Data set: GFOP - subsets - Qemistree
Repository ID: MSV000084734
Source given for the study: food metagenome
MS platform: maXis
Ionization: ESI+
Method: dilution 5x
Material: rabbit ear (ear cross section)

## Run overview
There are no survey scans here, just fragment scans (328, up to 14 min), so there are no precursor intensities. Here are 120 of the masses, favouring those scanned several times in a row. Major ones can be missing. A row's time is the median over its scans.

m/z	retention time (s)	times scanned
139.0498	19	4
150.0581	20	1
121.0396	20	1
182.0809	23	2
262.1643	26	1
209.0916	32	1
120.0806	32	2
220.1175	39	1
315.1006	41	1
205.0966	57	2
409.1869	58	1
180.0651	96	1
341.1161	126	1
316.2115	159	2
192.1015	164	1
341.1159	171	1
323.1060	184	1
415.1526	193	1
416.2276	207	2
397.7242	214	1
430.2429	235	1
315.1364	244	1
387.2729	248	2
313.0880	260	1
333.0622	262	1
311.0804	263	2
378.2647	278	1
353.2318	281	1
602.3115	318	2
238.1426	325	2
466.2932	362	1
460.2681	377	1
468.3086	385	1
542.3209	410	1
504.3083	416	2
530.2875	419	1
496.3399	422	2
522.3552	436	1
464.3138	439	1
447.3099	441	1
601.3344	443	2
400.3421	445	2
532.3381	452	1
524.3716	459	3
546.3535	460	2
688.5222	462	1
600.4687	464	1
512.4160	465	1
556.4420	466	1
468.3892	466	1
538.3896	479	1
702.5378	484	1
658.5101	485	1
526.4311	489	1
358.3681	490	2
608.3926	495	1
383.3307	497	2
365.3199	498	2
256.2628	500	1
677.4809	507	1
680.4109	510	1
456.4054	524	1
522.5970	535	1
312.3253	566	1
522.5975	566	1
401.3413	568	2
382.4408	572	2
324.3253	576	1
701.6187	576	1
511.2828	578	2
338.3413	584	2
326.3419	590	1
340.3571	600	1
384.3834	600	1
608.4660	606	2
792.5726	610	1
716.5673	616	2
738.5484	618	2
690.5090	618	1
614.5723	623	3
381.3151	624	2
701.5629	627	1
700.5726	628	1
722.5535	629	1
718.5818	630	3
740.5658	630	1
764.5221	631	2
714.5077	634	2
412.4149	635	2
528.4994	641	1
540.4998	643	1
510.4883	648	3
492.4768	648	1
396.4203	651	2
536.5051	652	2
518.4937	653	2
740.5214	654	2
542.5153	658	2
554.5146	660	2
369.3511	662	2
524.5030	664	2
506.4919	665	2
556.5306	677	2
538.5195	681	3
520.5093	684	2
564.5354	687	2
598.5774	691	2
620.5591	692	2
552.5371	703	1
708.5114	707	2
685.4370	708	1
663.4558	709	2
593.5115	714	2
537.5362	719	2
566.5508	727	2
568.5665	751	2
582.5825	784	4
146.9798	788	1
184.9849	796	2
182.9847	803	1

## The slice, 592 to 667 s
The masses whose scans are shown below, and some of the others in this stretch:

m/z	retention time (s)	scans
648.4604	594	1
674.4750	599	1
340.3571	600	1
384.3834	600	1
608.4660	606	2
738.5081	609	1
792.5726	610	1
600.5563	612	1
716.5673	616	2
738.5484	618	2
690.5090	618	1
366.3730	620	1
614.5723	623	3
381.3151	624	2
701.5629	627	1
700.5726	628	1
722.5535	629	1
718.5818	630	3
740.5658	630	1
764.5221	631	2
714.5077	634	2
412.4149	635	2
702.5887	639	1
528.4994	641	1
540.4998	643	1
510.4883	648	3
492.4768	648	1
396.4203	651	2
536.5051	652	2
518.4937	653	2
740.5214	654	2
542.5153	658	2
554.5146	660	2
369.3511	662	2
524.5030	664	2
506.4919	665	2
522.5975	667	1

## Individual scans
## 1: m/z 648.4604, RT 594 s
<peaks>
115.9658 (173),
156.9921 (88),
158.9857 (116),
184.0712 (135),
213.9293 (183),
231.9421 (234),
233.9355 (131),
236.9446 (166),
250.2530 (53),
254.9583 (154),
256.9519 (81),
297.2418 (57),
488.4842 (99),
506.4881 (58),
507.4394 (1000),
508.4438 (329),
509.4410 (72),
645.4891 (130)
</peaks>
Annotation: Formula only (level 4): ion C34H67NO8P+; adduct uncertain.
Annotated peaks:
- 115.9658 C3HO3P+•
- 250.2530 C17H32N+
- 297.2418 C18H33O3+
- 488.4842 C33H62NO+
- 507.4394 C32H59O4+

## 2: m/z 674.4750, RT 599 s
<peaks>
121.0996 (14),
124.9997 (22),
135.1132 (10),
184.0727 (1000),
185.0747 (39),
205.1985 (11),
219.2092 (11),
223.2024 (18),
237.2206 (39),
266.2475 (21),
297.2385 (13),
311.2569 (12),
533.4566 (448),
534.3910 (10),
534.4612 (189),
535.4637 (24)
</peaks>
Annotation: The ion is C36H69NO8P+. Confidence 1.00. Likely class: Glycerophospholipids.
Annotated peaks:
- 184.0727 C5H15NO4P+
- 533.4566 C34H61O4+

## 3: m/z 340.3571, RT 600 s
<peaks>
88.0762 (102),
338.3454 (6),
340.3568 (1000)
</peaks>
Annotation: Ion C22H46NO+, likely [M+H]+ of C22H45NO; structure open. Confidence 0.98.
Annotated peaks:
- 88.0762 C4H10NO+
- 340.3568 precursor
Candidates for C22H45NO [M+H]+, with the chance of each:
- N-octadecylbutanamide, CCCCCCCCCCCCCCCCCCNC(=O)CCC 11%
- 4-octadecylmorpholine, CCCCCCCCCCCCCCCCCCN1CCOCC1 6%
- 2-methyl-N-octadecylpropanamide, CCCCCCCCCCCCCCCCCCNC(=O)C(C)C 3%
- not listed 80%

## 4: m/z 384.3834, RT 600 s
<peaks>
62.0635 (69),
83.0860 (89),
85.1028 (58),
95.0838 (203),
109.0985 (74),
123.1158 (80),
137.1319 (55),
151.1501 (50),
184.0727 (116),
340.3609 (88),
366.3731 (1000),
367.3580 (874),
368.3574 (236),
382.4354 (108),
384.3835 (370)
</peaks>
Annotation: Ion C24H50NO2+, likely [M+H]+ of C24H49NO2; structure open. A better scan would help confirm this. Confidence 0.85.
Annotated peaks:
- 83.0860 C6H11+
- 123.1158 C9H15+
- 137.1319 C10H17+
- 366.3731 C24H48NO+ (loss of H2O)
- 367.3580 C24H47O2+ (loss of NH3)
- 384.3835 precursor
Candidates for C24H49NO2 [M+H]+, with the chance of each:
- NAE 22:0, CCCCCCCCCCCCCCCCCCCCCC(=O)NCCO 21%
- N-(1-hydroxyhexan-2-yl)octadecanamide, CCCCCCCCCCCCCCCCCC(=O)NC(CO)CCCC 4%
- not listed 75%

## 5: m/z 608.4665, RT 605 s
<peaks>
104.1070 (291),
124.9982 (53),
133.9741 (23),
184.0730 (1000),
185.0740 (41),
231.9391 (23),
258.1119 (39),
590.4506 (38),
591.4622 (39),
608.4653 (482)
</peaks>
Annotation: lysophosphatidylcholine; LPC 24:0; C32H66NO7P; [M+H]+. The spectrum gives chain length, not branching or attachment site.
Annotated peaks:
- 104.1070 C5H14NO+
- 184.0730 C5H15NO4P+
- 608.4653 precursor

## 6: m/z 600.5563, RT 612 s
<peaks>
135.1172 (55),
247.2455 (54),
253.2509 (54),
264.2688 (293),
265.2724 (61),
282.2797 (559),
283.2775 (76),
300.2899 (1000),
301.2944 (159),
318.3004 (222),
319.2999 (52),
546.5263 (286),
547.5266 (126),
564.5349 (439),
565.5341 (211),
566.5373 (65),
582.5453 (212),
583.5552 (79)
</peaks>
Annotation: The ion is C36H74NO5+. Confidence 1.00.
Annotated peaks:
- 135.1172 C10H15+
- 253.2509 C17H33O+
- 264.2688 C18H34N+
- 282.2797 C18H36NO+
- 300.2899 C18H38NO2+
- 318.3004 C18H40NO3+
- 319.2999 C22H39O+
- 546.5263 C36H68NO2+ (loss of 3 H2O)
- 564.5349 C36H70NO3+ (loss of 2 H2O)
- 582.5453 C36H72NO4+ (loss of H2O)

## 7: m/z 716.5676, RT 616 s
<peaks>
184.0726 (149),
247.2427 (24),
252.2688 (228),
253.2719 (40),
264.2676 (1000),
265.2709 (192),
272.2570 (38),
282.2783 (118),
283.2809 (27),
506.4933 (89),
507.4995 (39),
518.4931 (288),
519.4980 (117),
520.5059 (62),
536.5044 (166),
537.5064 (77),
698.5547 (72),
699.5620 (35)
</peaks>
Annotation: Ion C40H78NO9+, likely [M+H]+ of C40H77NO9; structure open. Confidence 1.00. Likely class: Sphingolipids.
Annotated peaks:
- 252.2688 C17H34N+
- 264.2676 C18H34N+
- 282.2783 C18H36NO+
- 506.4933 C33H64NO2+
- 518.4931 C34H64NO2+
- 520.5059 C34H66NO2+
- 536.5044 C34H66NO3+
- 698.5547 C40H76NO8+ (loss of H2O)

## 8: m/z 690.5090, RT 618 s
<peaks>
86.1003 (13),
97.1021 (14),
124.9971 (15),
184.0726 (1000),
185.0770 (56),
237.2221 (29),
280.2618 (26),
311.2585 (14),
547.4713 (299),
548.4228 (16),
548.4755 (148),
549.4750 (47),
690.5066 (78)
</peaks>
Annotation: Level 3: PC 29:1 | C37H72NO8P | [M+H]+.
Annotated peaks:
- 184.0726 C5H15NO4P+
- 547.4713 C35H63O4+
- 690.5066 precursor

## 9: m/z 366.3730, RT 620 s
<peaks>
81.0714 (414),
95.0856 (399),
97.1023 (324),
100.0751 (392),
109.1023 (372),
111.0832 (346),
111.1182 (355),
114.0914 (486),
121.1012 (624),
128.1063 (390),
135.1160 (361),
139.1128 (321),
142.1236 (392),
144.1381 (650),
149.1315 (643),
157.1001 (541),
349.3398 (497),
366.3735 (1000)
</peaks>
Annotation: Probably FA 24:1 amide, C24H47NO, as [M+H]+.

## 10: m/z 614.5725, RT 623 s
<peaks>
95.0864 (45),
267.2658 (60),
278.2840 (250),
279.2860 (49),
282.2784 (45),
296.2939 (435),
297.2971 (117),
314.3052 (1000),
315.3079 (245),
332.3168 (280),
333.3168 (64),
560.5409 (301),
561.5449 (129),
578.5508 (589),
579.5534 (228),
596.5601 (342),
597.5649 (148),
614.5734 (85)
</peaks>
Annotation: Ion C37H76NO5+, likely [M+H]+ of C37H75NO5; structure open. Confidence 0.99. Likely class: Sphingolipids.
Annotated peaks:
- 95.0864 C7H11+
- 278.2840 C19H36N+
- 282.2784 C18H36NO+
- 296.2939 C19H38NO+
- 314.3052 C19H40NO2+
- 332.3168 C19H42NO3+
- 333.3168 C23H41O+
- 560.5409 C37H70NO2+ (loss of 3 H2O)
- 578.5508 C37H72NO3+ (loss of 2 H2O)
- 596.5601 C37H74NO4+ (loss of H2O)
- 614.5734 precursor

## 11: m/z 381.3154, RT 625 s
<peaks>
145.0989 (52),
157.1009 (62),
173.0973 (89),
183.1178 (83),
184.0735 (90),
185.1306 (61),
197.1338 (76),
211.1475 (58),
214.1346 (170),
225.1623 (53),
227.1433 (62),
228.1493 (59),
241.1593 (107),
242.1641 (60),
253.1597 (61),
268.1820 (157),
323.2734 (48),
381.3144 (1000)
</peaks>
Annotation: Precursor ion composition C27H41O+; no structure assigned.
Annotated peaks:
- 157.1009 C12H13+
- 183.1178 C14H15+
- 211.1475 C16H19+
- 214.1346 C15H18O+•
- 225.1623 C17H21+
- 227.1433 C16H19O+
- 228.1493 C16H20O+•
- 241.1593 C17H21O+
- 253.1597 C18H21O+
- 268.1820 C19H24O+•
- 323.2734 C24H35+ (loss of C3H6O)
- 381.3144 precursor

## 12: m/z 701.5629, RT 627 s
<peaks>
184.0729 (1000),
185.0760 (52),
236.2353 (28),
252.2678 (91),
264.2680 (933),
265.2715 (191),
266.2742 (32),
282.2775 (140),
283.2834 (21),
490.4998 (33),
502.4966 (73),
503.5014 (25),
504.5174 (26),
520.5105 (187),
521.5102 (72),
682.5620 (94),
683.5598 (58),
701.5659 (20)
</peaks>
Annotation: Level 3: SM 34:2;O2 | C39H77N2O6P | [M+H]+.
Annotated peaks:
- 184.0729 C5H15NO4P+
- 252.2678 C17H34N+
- 264.2680 C18H34N+
- 282.2775 C18H36NO+
- 502.4966 C34H64NO+
- 520.5105 C34H66NO2+
- 521.5102 C38H65+
- 701.5659 precursor

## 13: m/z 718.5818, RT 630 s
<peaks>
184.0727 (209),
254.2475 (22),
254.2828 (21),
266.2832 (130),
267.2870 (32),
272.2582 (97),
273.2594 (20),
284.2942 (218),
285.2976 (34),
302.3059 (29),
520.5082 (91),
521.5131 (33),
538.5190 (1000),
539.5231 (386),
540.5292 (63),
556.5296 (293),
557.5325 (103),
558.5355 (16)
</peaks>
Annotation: Probably HexCer 34:0;O3, C40H79NO9, as [M+H]+. Confidence 0.77.
Annotated peaks:
- 266.2832 C18H36N+
- 272.2582 C16H34NO2+
- 284.2942 C18H38NO+
- 520.5082 C34H66NO2+
- 538.5190 C34H68NO3+
- 556.5296 C34H70NO4+

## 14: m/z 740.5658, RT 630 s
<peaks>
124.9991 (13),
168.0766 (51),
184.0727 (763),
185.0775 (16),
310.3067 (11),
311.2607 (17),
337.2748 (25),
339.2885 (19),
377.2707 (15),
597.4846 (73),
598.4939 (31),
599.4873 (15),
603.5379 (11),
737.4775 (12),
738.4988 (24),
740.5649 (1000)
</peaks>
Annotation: Elutes with scan 13, and together they fit one molecule, C40H79NO9, as [M+H]+ there and [M+Na]+ here. Without that clue: Ranked ion formulas (unconfirmed): C40H79NNaO9+ 0.21. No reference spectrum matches.

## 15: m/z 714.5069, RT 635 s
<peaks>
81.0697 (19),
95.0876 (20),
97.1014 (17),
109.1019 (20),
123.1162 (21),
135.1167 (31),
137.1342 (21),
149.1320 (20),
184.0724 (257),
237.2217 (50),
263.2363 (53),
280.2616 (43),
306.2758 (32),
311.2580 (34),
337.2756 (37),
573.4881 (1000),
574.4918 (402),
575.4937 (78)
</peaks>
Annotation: The ion is C39H73NO8P+. Confidence 1.00. Likely class: Glycerophospholipids.
Annotated peaks:
- 184.0724 C5H15NO4P+
- 237.2217 C16H29O+
- 263.2363 C18H31O+
- 280.2616 C18H34NO+
- 573.4881 C37H65O4+

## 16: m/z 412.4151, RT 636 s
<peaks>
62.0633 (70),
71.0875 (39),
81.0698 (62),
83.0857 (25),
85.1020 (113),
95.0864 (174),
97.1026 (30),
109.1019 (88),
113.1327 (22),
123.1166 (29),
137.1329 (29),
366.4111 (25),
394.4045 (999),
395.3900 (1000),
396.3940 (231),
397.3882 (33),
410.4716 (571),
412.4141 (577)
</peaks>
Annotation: Losses from the precursor: NH3 to 395.3900, H2O to 394.4045. Low-mass fragments fit 109.1019 C8H13+, 95.0864 C7H11+, 85.1020 C6H13+, 81.0698 C6H9+. No confident formula. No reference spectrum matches.

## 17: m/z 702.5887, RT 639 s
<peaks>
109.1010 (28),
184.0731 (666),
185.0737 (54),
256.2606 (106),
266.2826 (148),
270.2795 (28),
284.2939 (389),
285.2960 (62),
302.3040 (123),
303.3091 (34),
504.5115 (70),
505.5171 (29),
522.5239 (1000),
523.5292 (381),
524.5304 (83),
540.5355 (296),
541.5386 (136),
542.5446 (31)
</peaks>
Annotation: Losses from the precursor: C6H10O5 to 540.5355, C6H12O6 to 522.5239. No confident formula. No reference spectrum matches.

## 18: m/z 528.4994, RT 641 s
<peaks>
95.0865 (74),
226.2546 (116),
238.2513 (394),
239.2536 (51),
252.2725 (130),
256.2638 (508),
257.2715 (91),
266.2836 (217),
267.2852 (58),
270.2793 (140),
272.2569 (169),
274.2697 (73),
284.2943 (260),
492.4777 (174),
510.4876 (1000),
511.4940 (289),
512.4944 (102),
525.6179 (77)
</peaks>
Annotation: Tentatively the lipid Cer 32:0;O3 (C32H65NO4, [M+H]+). Confidence 0.53.
Annotated peaks:
- 95.0865 C7H11+
- 238.2513 C16H32N+
- 256.2638 C16H34NO+
- 266.2836 C18H36N+
- 270.2793 C17H36NO+
- 272.2569 C16H34NO2+
- 284.2943 C18H38NO+
- 492.4777 C32H62NO2+ (loss of 2 H2O)
- 510.4876 C32H64NO3+ (loss of H2O)

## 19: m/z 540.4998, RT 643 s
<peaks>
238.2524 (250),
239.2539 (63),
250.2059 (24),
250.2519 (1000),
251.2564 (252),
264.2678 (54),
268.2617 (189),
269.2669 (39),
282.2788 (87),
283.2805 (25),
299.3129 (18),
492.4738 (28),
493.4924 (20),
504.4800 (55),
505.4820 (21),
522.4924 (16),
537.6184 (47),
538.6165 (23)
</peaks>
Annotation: The ion is C33H66NO4+. Confidence 1.00.
Annotated peaks:
- 238.2524 C16H32N+
- 250.2519 C17H32N+
- 264.2678 C18H34N+
- 268.2617 C17H34NO+
- 282.2788 C18H36NO+
- 504.4800 C33H62NO2+ (loss of 2 H2O)

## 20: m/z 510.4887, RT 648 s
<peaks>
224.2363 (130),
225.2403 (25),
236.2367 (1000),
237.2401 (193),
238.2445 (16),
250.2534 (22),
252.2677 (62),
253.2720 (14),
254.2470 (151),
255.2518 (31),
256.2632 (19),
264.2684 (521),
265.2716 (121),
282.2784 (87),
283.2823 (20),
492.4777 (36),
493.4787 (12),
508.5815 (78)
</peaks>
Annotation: Lipid: Cer 32:1;O2 (C32H63NO3, [M+H]+).
Annotated peaks:
- 224.2363 C15H30N+
- 236.2367 C16H30N+
- 252.2677 C17H34N+
- 254.2470 C16H32NO+
- 264.2684 C18H34N+
- 282.2784 C18H36NO+

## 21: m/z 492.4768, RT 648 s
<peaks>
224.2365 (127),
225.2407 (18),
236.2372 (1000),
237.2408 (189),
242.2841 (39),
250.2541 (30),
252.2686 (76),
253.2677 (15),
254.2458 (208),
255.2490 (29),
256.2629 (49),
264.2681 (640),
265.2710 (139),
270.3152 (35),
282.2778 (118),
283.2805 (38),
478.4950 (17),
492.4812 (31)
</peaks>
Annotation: Appears at about the same time as scan 20, and the two masses fit one molecule, C32H63NO3, as [M+H]+ there and [M+H-H2O]+ here. Fragments are those of a ceramide. Mass fits Cer 32:1;O2, C32H63NO3, as [M+H-H2O]+.
Annotated peaks:
- 224.2365 C15H30N+
- 236.2372 C16H30N+
- 252.2686 C17H34N+
- 254.2458 C16H32NO+
- 256.2629 C16H34NO+
- 264.2681 C18H34N+
- 282.2778 C18H36NO+
- 492.4812 precursor

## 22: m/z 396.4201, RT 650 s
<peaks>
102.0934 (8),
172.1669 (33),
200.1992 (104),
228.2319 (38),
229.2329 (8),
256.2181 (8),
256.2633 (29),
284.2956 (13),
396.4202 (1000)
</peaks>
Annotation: The ion is C26H54NO+. A better scan would help confirm this.

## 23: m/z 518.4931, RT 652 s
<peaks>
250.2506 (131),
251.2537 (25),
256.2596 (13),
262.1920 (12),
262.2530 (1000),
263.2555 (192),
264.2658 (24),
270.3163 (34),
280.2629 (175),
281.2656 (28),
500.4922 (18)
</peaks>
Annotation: Ion C34H64NO2+, likely [M+H-H2O]+ of C34H65NO3; structure open. Confidence 0.98. Likely class: Sphingolipids.
Annotated peaks:
- 262.2530 C18H32N+
- 280.2629 C18H34NO+

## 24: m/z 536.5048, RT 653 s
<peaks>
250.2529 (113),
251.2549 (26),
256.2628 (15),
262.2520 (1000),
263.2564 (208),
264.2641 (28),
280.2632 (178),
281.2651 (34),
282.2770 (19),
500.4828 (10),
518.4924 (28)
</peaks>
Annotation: Comes out with scan 23, and the two masses fit one molecule, C34H65NO3, as [M+H-H2O]+ there and [M+H]+ here. Tentatively the lipid Cer 34:2;O2 (C34H65NO3, [M+H]+). Confidence 0.54.
Annotated peaks:
- 250.2529 C17H32N+
- 262.2520 C18H32N+
- 280.2632 C18H34NO+

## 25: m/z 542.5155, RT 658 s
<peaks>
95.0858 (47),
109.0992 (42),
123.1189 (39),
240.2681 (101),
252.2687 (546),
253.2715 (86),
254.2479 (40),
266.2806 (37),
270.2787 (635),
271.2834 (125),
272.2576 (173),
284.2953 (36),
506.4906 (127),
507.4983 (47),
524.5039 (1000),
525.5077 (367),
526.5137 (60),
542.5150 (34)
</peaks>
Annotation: Ion C33H68NO4+, likely [M+H]+ of C33H67NO4; structure open. Confidence 0.99. Likely class: Sphingolipids.
Annotated peaks:
- 95.0858 C7H11+
- 240.2681 C16H34N+
- 252.2687 C17H34N+
- 270.2787 C17H36NO+
- 272.2576 C16H34NO2+
- 506.4906 C33H64NO2+ (loss of 2 H2O)
- 524.5039 C33H66NO3+ (loss of H2O)
- 542.5150 precursor

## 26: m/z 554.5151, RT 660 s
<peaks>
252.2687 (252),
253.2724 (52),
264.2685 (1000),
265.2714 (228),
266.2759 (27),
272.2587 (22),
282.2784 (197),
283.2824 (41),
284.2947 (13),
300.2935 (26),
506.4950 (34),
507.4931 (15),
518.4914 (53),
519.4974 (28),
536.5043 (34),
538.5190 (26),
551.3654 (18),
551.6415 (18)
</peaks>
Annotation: Ion C34H68NO4+, likely [M+H]+ of C34H67NO4; structure open. Confidence 1.00. Likely class: Sphingolipids.
Annotated peaks:
- 252.2687 C17H34N+
- 264.2685 C18H34N+
- 282.2784 C18H36NO+
- 518.4914 C34H64NO2+ (loss of 2 H2O)

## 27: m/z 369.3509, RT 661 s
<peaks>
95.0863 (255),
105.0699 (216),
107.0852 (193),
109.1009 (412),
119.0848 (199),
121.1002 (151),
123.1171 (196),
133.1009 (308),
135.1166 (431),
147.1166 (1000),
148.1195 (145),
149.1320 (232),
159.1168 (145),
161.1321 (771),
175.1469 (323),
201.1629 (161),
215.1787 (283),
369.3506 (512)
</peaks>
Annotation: The ion is C27H45+. Confidence 1.00. Likely class: Steroids and steroid derivatives.
Annotated peaks:
- 95.0863 C7H11+
- 105.0699 C8H9+
- 107.0852 C8H11+
- 109.1009 C8H13+
- 119.0848 C9H11+
- 121.1002 C9H13+
- 123.1171 C9H15+
- 133.1009 C10H13+
- 135.1166 C10H15+
- 147.1166 C11H15+
- 149.1320 C11H17+
- 159.1168 C12H15+
- 161.1321 C12H17+
- 175.1469 C13H19+
- 201.1629 C15H21+
- 215.1787 C16H23+
- 369.3506 precursor

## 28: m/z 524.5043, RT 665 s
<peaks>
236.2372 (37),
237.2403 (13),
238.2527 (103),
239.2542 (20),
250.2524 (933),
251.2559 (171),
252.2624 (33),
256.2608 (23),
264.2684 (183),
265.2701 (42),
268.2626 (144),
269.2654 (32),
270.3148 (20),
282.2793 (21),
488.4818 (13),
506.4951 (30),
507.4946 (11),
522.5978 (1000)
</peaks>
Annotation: The ion is C33H66NO3+. Confidence 1.00. Likely class: Sphingolipids.
Annotated peaks:
- 238.2527 C16H32N+
- 250.2524 C17H32N+
- 264.2684 C18H34N+
- 268.2626 C17H34NO+

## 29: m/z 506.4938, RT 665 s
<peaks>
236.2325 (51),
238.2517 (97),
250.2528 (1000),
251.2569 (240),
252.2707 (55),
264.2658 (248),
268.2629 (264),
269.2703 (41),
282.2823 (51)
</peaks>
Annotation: Ion C33H64NO2+, likely [M+H-H2O]+ of C33H65NO3; structure open. Confidence 1.00. Likely class: Sphingolipids.
Annotated peaks:
- 238.2517 C16H32N+
- 250.2528 C17H32N+
- 268.2629 C17H34NO+

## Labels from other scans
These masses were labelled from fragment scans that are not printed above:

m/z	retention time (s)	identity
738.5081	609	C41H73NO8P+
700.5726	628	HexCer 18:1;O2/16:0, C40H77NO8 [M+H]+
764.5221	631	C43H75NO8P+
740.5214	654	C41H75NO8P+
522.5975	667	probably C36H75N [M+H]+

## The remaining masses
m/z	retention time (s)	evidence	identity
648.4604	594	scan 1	C34H67NO8P+
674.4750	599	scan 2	C36H69NO8P+
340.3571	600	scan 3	probably C22H45NO [M+H]+
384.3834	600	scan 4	probably C24H49NO2 [M+H]+
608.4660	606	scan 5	LPC 24:0, C32H66NO7P [M+H]+
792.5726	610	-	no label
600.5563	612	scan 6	C36H74NO5+
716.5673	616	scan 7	probably C40H77NO9 [M+H]+
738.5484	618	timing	probably [M+Na]+ of the molecule that gives 716.5673 (C40H77NO9)
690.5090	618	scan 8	PC 29:1, C37H72NO8P [M+H]+
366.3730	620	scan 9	likely FA 24:1 amide, C24H47NO [M+H]+, usually a lab contaminant
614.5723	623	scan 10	probably C37H75NO5 [M+H]+
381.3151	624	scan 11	C27H41O+
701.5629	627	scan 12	SM 34:2;O2, C39H77N2O6P [M+H]+
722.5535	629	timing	probably [M+Na]+ of the molecule that gives 700.5726 (HexCer 18:1;O2/16:0)
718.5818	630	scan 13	likely HexCer 34:0;O3, C40H79NO9 [M+H]+
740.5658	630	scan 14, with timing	probably [M+Na]+ of the molecule that gives 718.5818 (likely HexCer 34:0;O3)
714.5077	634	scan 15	C39H73NO8P+
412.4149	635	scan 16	no label
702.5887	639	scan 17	no label
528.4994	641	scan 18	tentatively Cer 32:0;O3, C32H65NO4 [M+H]+
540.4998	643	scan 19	C33H66NO4+
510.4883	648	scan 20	Cer 32:1;O2, C32H63NO3 [M+H]+
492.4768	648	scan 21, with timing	probably [M+H-H2O]+ of the molecule that gives 510.4883 (Cer 32:1;O2)
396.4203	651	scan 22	probably C26H54NO+
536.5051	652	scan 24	tentatively Cer 34:2;O2, C34H65NO3 [M+H]+
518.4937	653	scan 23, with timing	probably [M+H-H2O]+ of the molecule that gives 536.5051 (tentatively Cer 34:2;O2)
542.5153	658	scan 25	probably C33H67NO4 [M+H]+
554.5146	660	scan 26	probably C34H67NO4 [M+H]+
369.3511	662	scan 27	C27H45+
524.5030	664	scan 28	C33H66NO3+
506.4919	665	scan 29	probably C33H65NO3 [M+H-H2O]+

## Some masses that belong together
- At 616 s, 2 masses probably come from one molecule, C40H77NO9: 716.5673 [M+H]+ and 738.5484 [M+Na]+.
- At 628 s, 2 masses probably come from one molecule, HexCer 18:1;O2/16:0 (C40H77NO8): 700.5726 [M+H]+ and 722.5535 [M+Na]+.
- At 630 s, 2 masses probably come from one molecule, likely HexCer 34:0;O3 (C40H79NO9): 718.5818 [M+H]+ and 740.5658 [M+Na]+.
- At 648 s, 2 masses probably come from one molecule, Cer 32:1;O2 (C32H63NO3): 510.4883 [M+H]+ and 492.4768 [M+H-H2O]+.
- At 652 s, 2 masses probably come from one molecule, tentatively Cer 34:2;O2 (C34H65NO3): 536.5051 [M+H]+ and 518.4937 [M+H-H2O]+.